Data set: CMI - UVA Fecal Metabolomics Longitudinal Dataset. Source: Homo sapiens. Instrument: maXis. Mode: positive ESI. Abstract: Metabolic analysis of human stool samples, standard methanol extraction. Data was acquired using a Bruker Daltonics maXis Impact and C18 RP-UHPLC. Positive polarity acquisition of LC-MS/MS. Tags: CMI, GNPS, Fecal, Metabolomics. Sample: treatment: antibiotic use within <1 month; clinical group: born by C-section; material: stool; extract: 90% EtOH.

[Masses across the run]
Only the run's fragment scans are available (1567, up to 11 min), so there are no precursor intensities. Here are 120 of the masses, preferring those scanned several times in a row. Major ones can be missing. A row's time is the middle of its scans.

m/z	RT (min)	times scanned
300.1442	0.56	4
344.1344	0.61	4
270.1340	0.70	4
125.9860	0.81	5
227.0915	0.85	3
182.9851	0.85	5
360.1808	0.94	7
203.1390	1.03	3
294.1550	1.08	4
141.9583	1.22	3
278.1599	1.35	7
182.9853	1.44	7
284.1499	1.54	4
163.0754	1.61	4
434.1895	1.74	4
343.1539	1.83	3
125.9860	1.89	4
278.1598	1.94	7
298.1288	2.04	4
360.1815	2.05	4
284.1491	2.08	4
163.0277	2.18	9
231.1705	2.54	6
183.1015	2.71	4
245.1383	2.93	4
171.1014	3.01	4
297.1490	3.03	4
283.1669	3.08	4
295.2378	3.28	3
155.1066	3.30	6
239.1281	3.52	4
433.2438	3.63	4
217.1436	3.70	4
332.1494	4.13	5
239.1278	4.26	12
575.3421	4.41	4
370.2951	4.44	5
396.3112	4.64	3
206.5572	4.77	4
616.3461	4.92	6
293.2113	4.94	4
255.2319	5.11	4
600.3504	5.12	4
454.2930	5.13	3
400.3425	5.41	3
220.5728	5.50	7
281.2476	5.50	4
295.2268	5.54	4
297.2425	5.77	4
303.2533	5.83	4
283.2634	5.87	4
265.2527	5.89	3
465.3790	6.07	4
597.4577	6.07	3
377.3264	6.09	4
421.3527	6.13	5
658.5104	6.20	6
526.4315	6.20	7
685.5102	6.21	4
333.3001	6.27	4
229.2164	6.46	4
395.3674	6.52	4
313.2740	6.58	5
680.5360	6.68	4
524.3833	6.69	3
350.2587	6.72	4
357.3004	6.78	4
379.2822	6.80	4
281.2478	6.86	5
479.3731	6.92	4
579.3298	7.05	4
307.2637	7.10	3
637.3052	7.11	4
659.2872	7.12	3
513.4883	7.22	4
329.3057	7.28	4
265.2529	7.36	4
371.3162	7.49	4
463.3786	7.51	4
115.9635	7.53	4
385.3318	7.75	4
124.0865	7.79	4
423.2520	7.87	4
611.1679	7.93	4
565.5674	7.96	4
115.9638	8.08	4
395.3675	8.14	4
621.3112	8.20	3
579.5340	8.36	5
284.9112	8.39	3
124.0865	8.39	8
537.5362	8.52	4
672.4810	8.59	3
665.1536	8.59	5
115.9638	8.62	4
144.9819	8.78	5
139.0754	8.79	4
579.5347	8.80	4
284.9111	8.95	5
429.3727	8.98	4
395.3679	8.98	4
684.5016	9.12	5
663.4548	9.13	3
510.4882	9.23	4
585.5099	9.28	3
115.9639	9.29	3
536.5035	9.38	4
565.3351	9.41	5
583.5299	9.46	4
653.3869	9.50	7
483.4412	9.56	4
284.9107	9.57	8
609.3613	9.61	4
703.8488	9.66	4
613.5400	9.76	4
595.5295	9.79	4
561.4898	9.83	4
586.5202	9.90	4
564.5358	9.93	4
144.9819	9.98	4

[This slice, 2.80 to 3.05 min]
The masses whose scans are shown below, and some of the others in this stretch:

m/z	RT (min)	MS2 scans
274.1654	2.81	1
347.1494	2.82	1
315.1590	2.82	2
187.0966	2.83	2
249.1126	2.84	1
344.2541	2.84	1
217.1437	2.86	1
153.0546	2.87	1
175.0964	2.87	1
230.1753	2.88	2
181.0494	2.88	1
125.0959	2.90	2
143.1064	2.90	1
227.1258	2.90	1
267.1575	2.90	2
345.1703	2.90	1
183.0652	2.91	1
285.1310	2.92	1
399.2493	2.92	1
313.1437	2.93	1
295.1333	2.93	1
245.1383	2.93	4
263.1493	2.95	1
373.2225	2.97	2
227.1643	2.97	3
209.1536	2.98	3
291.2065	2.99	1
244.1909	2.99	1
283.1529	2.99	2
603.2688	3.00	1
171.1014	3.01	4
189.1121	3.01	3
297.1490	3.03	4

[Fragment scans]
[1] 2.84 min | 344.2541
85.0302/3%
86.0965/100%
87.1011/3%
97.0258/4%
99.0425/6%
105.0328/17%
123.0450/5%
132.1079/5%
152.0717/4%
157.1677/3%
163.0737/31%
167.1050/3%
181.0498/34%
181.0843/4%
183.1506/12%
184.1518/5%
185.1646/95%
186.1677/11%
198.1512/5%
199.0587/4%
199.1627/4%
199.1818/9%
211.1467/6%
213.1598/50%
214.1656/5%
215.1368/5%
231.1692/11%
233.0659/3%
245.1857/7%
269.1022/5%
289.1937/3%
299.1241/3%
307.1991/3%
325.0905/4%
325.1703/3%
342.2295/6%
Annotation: Ion C17H34N3O4+, likely [M+H]+ of C17H33N3O4; structure open.
Peak formulas, by exact mass: m/z 245.1857 C12H25N2O3+ (loss of C5H9NO); m/z 231.1692 C11H23N2O3+; m/z 213.1598 C11H21N2O2+; m/z 211.1467 C16H19+; m/z 185.1646 C10H21N2O+; m/z 181.0498 C9H9O4+; m/z 163.0737 C8H9N3O+•; m/z 105.0328 C7H5O+; m/z 86.0965 C5H12N+

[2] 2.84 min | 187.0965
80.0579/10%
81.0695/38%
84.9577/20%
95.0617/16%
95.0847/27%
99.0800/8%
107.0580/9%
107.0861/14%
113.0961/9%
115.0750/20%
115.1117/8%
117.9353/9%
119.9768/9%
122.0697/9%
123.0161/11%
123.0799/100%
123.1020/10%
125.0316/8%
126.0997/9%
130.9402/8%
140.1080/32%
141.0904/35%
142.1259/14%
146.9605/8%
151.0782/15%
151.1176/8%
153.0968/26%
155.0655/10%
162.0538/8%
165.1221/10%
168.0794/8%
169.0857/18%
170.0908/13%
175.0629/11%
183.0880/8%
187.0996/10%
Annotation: The ion is C9H15O4+.
Peak formulas, by exact mass: m/z 169.0857 C9H13O3+ (loss of H2O); m/z 141.0904 C8H13O2+ (loss of CH2O2); m/z 123.0799 C8H11O+ (loss of CH2O2 + H2O); m/z 115.1117 C7H15O+ (loss of C2O3); m/z 115.0750 C6H11O2+ (loss of C3H4O2); m/z 113.0961 C7H13O+ (loss of C2H2O3); m/z 107.0861 C8H11+ (loss of CH4O4); m/z 99.0800 C6H11O+ (loss of C3H4O3); m/z 95.0847 C7H11+ (loss of C2H4O4); m/z 81.0695 C6H9+

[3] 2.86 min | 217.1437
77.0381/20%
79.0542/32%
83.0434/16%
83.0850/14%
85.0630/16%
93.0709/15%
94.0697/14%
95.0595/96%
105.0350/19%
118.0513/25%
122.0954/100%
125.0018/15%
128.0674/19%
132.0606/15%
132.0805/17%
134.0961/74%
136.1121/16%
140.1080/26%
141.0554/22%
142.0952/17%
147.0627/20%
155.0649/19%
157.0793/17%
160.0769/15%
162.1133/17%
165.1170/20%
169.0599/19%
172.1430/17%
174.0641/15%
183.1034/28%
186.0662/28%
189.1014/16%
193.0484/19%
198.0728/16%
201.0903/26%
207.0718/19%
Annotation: Ion formula probably C11H21O4+. This scan alone may not settle the call.

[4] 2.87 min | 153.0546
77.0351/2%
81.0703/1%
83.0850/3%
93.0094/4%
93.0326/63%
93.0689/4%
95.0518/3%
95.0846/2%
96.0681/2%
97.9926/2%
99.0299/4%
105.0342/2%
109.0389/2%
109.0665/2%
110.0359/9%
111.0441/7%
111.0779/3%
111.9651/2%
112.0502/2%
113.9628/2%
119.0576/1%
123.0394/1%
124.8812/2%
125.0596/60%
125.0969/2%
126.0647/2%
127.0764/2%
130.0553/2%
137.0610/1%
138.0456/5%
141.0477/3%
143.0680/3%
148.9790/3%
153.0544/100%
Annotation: The ion is C8H9O3+. May be an in-source fragment.
Peak formulas, by exact mass: m/z 153.0544 C8H9O3+ precursor; m/z 125.0596 C7H9O2+ (loss of CO); m/z 111.0441 C6H7O2+ (loss of C2H2O); m/z 110.0359 C6H6O2+•; m/z 93.0326 C6H5O+ (loss of C2H4O2)

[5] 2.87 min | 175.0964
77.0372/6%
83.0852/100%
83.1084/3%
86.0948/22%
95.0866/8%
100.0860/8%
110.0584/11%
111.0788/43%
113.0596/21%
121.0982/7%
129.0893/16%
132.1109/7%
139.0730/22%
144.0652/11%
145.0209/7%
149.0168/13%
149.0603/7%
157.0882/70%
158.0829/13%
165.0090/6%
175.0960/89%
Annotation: Fragments with one fitting formula: 144.0652 C6H10NO3+, 113.0596 C6H9O2+, 83.0852 C6H11+.

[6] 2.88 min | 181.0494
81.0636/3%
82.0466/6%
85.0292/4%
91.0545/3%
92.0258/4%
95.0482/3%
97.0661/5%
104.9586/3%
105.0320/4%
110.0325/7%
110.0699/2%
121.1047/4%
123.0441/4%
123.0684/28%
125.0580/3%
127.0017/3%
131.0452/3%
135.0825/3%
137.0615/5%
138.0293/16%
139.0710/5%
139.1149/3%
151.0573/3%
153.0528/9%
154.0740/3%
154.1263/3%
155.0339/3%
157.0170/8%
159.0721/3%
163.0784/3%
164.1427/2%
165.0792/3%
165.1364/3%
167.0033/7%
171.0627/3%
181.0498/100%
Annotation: Ion formula probably C9H9O4+.

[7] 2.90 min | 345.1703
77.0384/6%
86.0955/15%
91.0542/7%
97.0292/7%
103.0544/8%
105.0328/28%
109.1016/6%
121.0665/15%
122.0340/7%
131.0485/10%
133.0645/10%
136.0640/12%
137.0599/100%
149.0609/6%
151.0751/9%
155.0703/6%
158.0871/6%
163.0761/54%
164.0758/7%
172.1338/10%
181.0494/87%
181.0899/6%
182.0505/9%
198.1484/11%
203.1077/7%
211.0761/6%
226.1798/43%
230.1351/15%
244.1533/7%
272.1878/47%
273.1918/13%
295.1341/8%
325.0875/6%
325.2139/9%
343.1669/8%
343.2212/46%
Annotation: Fragments with one fitting formula: 155.0703 C8H11O3+, 151.0751 C9H11O2+, 137.0599 C8H9O2+, 122.0340 C5H4N3O+, 103.0544 C8H7+, 91.0542 C7H7+, 77.0384 C6H5+.

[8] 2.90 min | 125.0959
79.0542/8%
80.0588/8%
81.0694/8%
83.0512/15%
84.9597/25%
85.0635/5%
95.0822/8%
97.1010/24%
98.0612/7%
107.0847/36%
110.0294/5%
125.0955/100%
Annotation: The ion is C8H13O+.
Peak formulas, by exact mass: m/z 125.0955 C8H13O+ precursor; m/z 107.0847 C8H11+ (loss of H2O); m/z 97.1010 C7H13+ (loss of CO); m/z 81.0694 C6H9+ (loss of C2H4O); m/z 79.0542 C6H7+ (loss of C2H6O)

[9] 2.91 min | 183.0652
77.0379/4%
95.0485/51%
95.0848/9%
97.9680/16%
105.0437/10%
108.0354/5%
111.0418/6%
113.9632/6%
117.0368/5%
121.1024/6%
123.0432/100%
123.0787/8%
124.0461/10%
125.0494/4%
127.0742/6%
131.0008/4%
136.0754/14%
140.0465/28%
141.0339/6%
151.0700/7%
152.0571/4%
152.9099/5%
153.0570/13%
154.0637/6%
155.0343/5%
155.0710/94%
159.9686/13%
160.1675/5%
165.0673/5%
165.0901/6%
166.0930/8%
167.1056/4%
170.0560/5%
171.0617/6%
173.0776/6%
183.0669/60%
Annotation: Mass differences fit CO to 155.0710, C2H4O2 to 123.0432. Fragments with one fitting formula: 95.0848 C7H11+, 95.0485 C6H7O+.

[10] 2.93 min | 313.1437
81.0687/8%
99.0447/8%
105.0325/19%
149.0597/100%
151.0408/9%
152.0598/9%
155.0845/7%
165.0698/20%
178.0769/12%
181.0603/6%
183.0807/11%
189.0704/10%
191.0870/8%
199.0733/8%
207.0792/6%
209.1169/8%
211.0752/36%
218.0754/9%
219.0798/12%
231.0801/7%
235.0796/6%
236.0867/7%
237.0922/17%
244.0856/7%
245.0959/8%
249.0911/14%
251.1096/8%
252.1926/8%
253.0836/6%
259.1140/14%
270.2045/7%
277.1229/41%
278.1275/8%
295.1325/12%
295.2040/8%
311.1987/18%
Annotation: The ion is C19H21O4+.
Peak formulas, by exact mass: m/z 295.1325 C19H19O3+ (loss of H2O); m/z 249.0911 C17H13O2+; m/z 245.0959 C18H13O+; m/z 231.0801 C17H11O+; m/z 219.0798 C16H11O+; m/z 211.0752 C14H11O2+; m/z 209.1169 C12H17O3+; m/z 207.0792 C15H11O+; m/z 183.0807 C13H11O+; m/z 178.0769 C14H10+•; m/z 165.0698 C13H9+; m/z 155.0845 C12H11+; m/z 149.0597 C9H9O2+; m/z 105.0325 C7H5O+; m/z 99.0447 C5H7O2+; m/z 81.0687 C6H9+

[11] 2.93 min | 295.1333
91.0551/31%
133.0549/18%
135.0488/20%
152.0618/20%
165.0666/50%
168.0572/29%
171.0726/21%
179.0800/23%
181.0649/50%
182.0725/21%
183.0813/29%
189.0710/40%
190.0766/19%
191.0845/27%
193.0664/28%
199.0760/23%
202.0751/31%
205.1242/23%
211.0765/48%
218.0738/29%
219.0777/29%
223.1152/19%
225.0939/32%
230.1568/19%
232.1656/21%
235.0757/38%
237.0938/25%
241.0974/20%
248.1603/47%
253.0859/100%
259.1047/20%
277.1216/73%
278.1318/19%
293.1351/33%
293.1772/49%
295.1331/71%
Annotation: Ion formula probably C19H19O3+.

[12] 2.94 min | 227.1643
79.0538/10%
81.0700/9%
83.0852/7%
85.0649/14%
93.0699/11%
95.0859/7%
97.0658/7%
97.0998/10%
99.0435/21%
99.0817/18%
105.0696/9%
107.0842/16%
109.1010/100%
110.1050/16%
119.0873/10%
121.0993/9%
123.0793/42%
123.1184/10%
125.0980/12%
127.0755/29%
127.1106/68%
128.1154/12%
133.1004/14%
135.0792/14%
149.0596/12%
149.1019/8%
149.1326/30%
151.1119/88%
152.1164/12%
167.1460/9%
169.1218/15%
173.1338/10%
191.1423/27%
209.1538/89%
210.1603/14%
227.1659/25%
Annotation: The ion is C13H23O3+.
Peak formulas, by exact mass: m/z 227.1659 C13H23O3+ precursor; m/z 209.1538 C13H21O2+ (loss of H2O); m/z 191.1423 C13H19O+ (loss of 2 H2O); m/z 169.1218 C10H17O2+ (loss of C3H6O); m/z 151.1119 C10H15O+ (loss of C3H8O2); m/z 149.1326 C11H17+ (loss of C2H6O3); m/z 133.1004 C10H13+; m/z 127.1106 C8H15O+; m/z 127.0755 C7H11O2+; m/z 123.0793 C8H11O+; m/z 109.1010 C8H13+; m/z 105.0696 C8H9+; m/z 99.0435 C5H7O2+; m/z 95.0859 C7H11+; m/z 93.0699 C7H9+; m/z 85.0649 C5H9O+; m/z 83.0852 C6H11+; m/z 81.0700 C6H9+; m/z 79.0538 C6H7+

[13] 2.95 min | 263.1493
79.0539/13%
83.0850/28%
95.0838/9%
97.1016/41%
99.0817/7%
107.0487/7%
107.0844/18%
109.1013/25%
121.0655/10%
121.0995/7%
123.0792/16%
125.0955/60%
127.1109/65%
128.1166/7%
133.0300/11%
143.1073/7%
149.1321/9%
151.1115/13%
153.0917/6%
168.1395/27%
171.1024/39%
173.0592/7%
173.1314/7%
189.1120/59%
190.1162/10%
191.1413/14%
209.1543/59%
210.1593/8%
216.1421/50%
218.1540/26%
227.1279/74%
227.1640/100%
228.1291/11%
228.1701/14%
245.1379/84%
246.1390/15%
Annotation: Ion C12H23O6+, likely [M+H]+ of C12H22O6; structure open.
Peak formulas, by exact mass: m/z 245.1379 C12H21O5+ (loss of H2O); m/z 227.1279 C12H19O4+ (loss of 2 H2O); m/z 189.1120 C9H17O4+ (loss of C3H6O2); m/z 151.1115 C10H15O+; m/z 149.1321 C11H17+; m/z 127.1109 C8H15O+; m/z 125.0955 C8H13O+; m/z 123.0792 C8H11O+; m/z 121.0655 C8H9O+; m/z 109.1013 C8H13+; m/z 107.0844 C8H11+; m/z 107.0487 C7H7O+; m/z 97.1016 C7H13+; m/z 83.0850 C6H11+; m/z 79.0539 C6H7+

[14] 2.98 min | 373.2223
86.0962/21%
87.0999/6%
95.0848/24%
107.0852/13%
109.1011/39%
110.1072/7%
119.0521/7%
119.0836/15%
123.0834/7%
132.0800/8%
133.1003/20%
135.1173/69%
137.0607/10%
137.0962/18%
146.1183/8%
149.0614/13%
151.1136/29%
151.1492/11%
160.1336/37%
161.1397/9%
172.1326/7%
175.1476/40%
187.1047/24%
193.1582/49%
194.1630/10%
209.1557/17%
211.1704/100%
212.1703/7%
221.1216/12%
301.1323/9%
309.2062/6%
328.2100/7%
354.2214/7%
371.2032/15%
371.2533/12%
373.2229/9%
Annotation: Mass differences fit C6H12O6 to 193.1582. Fragments with one fitting formula: 172.1326 C9H18NO2+, 137.0962 C9H13O+, 132.0800 C9H10N+, 109.1011 C8H13+, 107.0852 C8H11+, 95.0848 C7H11+, 86.0962 C5H12N+. Possible markers: 86.0962 (leucine or isoleucine immonium).

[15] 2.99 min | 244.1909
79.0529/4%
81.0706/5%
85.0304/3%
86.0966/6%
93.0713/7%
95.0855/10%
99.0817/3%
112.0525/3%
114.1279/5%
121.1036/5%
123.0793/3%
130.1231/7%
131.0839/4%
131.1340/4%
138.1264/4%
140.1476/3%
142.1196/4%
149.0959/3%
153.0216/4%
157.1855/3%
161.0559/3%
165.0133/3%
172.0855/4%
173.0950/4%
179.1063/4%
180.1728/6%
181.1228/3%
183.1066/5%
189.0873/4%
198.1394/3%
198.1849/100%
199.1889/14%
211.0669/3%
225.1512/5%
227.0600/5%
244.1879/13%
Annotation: The ion is C13H26NO3+. Class: Carboxylic acids and derivatives.
Peak formulas, by exact mass: m/z 244.1879 C13H26NO3+ precursor; m/z 198.1849 C12H24NO+ (loss of CH2O2); m/z 130.1231 C7H16NO+; m/z 114.1279 C7H16N+; m/z 95.0855 C7H11+; m/z 86.0966 C5H12N+; m/z 81.0706 C6H9+

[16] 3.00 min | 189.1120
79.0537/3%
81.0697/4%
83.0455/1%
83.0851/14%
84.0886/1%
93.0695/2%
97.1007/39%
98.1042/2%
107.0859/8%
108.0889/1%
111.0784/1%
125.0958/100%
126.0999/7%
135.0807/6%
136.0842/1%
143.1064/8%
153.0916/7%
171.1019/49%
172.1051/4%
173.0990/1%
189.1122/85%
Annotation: Neutral formula C9H16O4 ([M+H]+); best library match Azelaic acid, SMILES C(CCCCCCC(=O)O)C(=O)O.
Peak formulas, by exact mass: m/z 189.1122 C9H17O4+ precursor; m/z 171.1019 C9H15O3+ (loss of H2O); m/z 153.0916 C9H13O2+ (loss of 2 H2O); m/z 143.1064 C8H15O2+ (loss of CH2O2); m/z 135.0807 C9H11O+ (loss of 3 H2O); m/z 125.0958 C8H13O+ (loss of CH2O2 + H2O); m/z 107.0859 C8H11+; m/z 97.1007 C7H13+ (loss of C2H4O4); m/z 83.0851 C6H11+

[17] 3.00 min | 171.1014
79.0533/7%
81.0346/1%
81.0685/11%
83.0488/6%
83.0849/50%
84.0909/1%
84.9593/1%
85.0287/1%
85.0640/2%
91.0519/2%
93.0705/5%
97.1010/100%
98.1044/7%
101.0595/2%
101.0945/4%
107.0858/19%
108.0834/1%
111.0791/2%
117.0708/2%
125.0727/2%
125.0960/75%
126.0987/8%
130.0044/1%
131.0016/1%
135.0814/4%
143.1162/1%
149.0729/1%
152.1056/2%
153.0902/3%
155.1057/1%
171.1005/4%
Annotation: Comes out with scan 16, and the two masses fit one molecule, C9H16O4, as [M+H]+ there and [M+H-H2O]+ here. So this ion is probably C9H15O3+.
Peak formulas, by exact mass: m/z 171.1005 C9H15O3+ precursor; m/z 125.0960 C8H13O+ (loss of CH2O2); m/z 107.0858 C8H11+ (loss of CH2O2 + H2O); m/z 97.1010 C7H13+ (loss of C2H2O3); m/z 93.0705 C7H9+ (loss of C2H6O3); m/z 83.0849 C6H11+ (loss of C3H4O3); m/z 83.0488 C5H7O+ (loss of C4H8O2); m/z 79.0533 C6H7+ (loss of C3H8O3)

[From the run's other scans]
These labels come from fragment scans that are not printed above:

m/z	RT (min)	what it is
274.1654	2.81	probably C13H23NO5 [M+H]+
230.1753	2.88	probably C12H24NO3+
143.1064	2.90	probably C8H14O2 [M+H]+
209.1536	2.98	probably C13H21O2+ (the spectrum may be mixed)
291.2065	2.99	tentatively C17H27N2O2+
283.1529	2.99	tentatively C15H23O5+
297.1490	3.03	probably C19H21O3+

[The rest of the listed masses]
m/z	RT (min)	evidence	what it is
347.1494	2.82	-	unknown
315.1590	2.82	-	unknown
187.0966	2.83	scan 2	C9H15O4+
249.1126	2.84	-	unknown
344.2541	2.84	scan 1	probably C17H33N3O4 [M+H]+
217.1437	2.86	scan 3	tentatively C11H21O4+
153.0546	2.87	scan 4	probably C8H9O3+
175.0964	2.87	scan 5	unknown
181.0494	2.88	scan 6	tentatively C9H9O4+
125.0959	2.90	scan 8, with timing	probably [M+H-H2O]+ of the molecule that gives 143.1064 (C8H14O2)
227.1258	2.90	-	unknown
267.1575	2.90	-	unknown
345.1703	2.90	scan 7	unknown
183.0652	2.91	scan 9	unknown
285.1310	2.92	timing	probably [M+Na]+ of the molecule that gives 263.1493 (C12H22O6)
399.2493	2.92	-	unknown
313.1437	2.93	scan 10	C19H21O4+
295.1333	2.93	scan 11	tentatively C19H19O3+
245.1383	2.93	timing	probably [M+H-H2O]+ of the molecule that gives 263.1493 (C12H22O6)
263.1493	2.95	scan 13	probably C12H22O6 [M+H]+
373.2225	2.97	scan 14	unknown
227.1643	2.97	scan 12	C13H23O3+
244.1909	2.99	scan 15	C13H26NO3+
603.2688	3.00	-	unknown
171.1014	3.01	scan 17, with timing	probably [M+H-H2O]+ of the molecule that gives 189.1121 (putatively Azelaic acid)
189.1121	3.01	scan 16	putatively Azelaic acid, C9H16O4 [M+H]+

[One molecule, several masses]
- At 2.90 min, 2 masses probably come from one molecule, C8H14O2: 143.1064 [M+H]+ and 125.0959 [M+H-H2O]+.
- At 2.95 min, 3 masses probably come from one molecule, C12H22O6: 263.1493 [M+H]+, 285.1310 [M+Na]+ and 245.1383 [M+H-H2O]+.
- At 3.01 min, 2 masses probably come from one molecule, putatively Azelaic acid (C9H16O4): 189.1121 [M+H]+ and 171.1014 [M+H-H2O]+.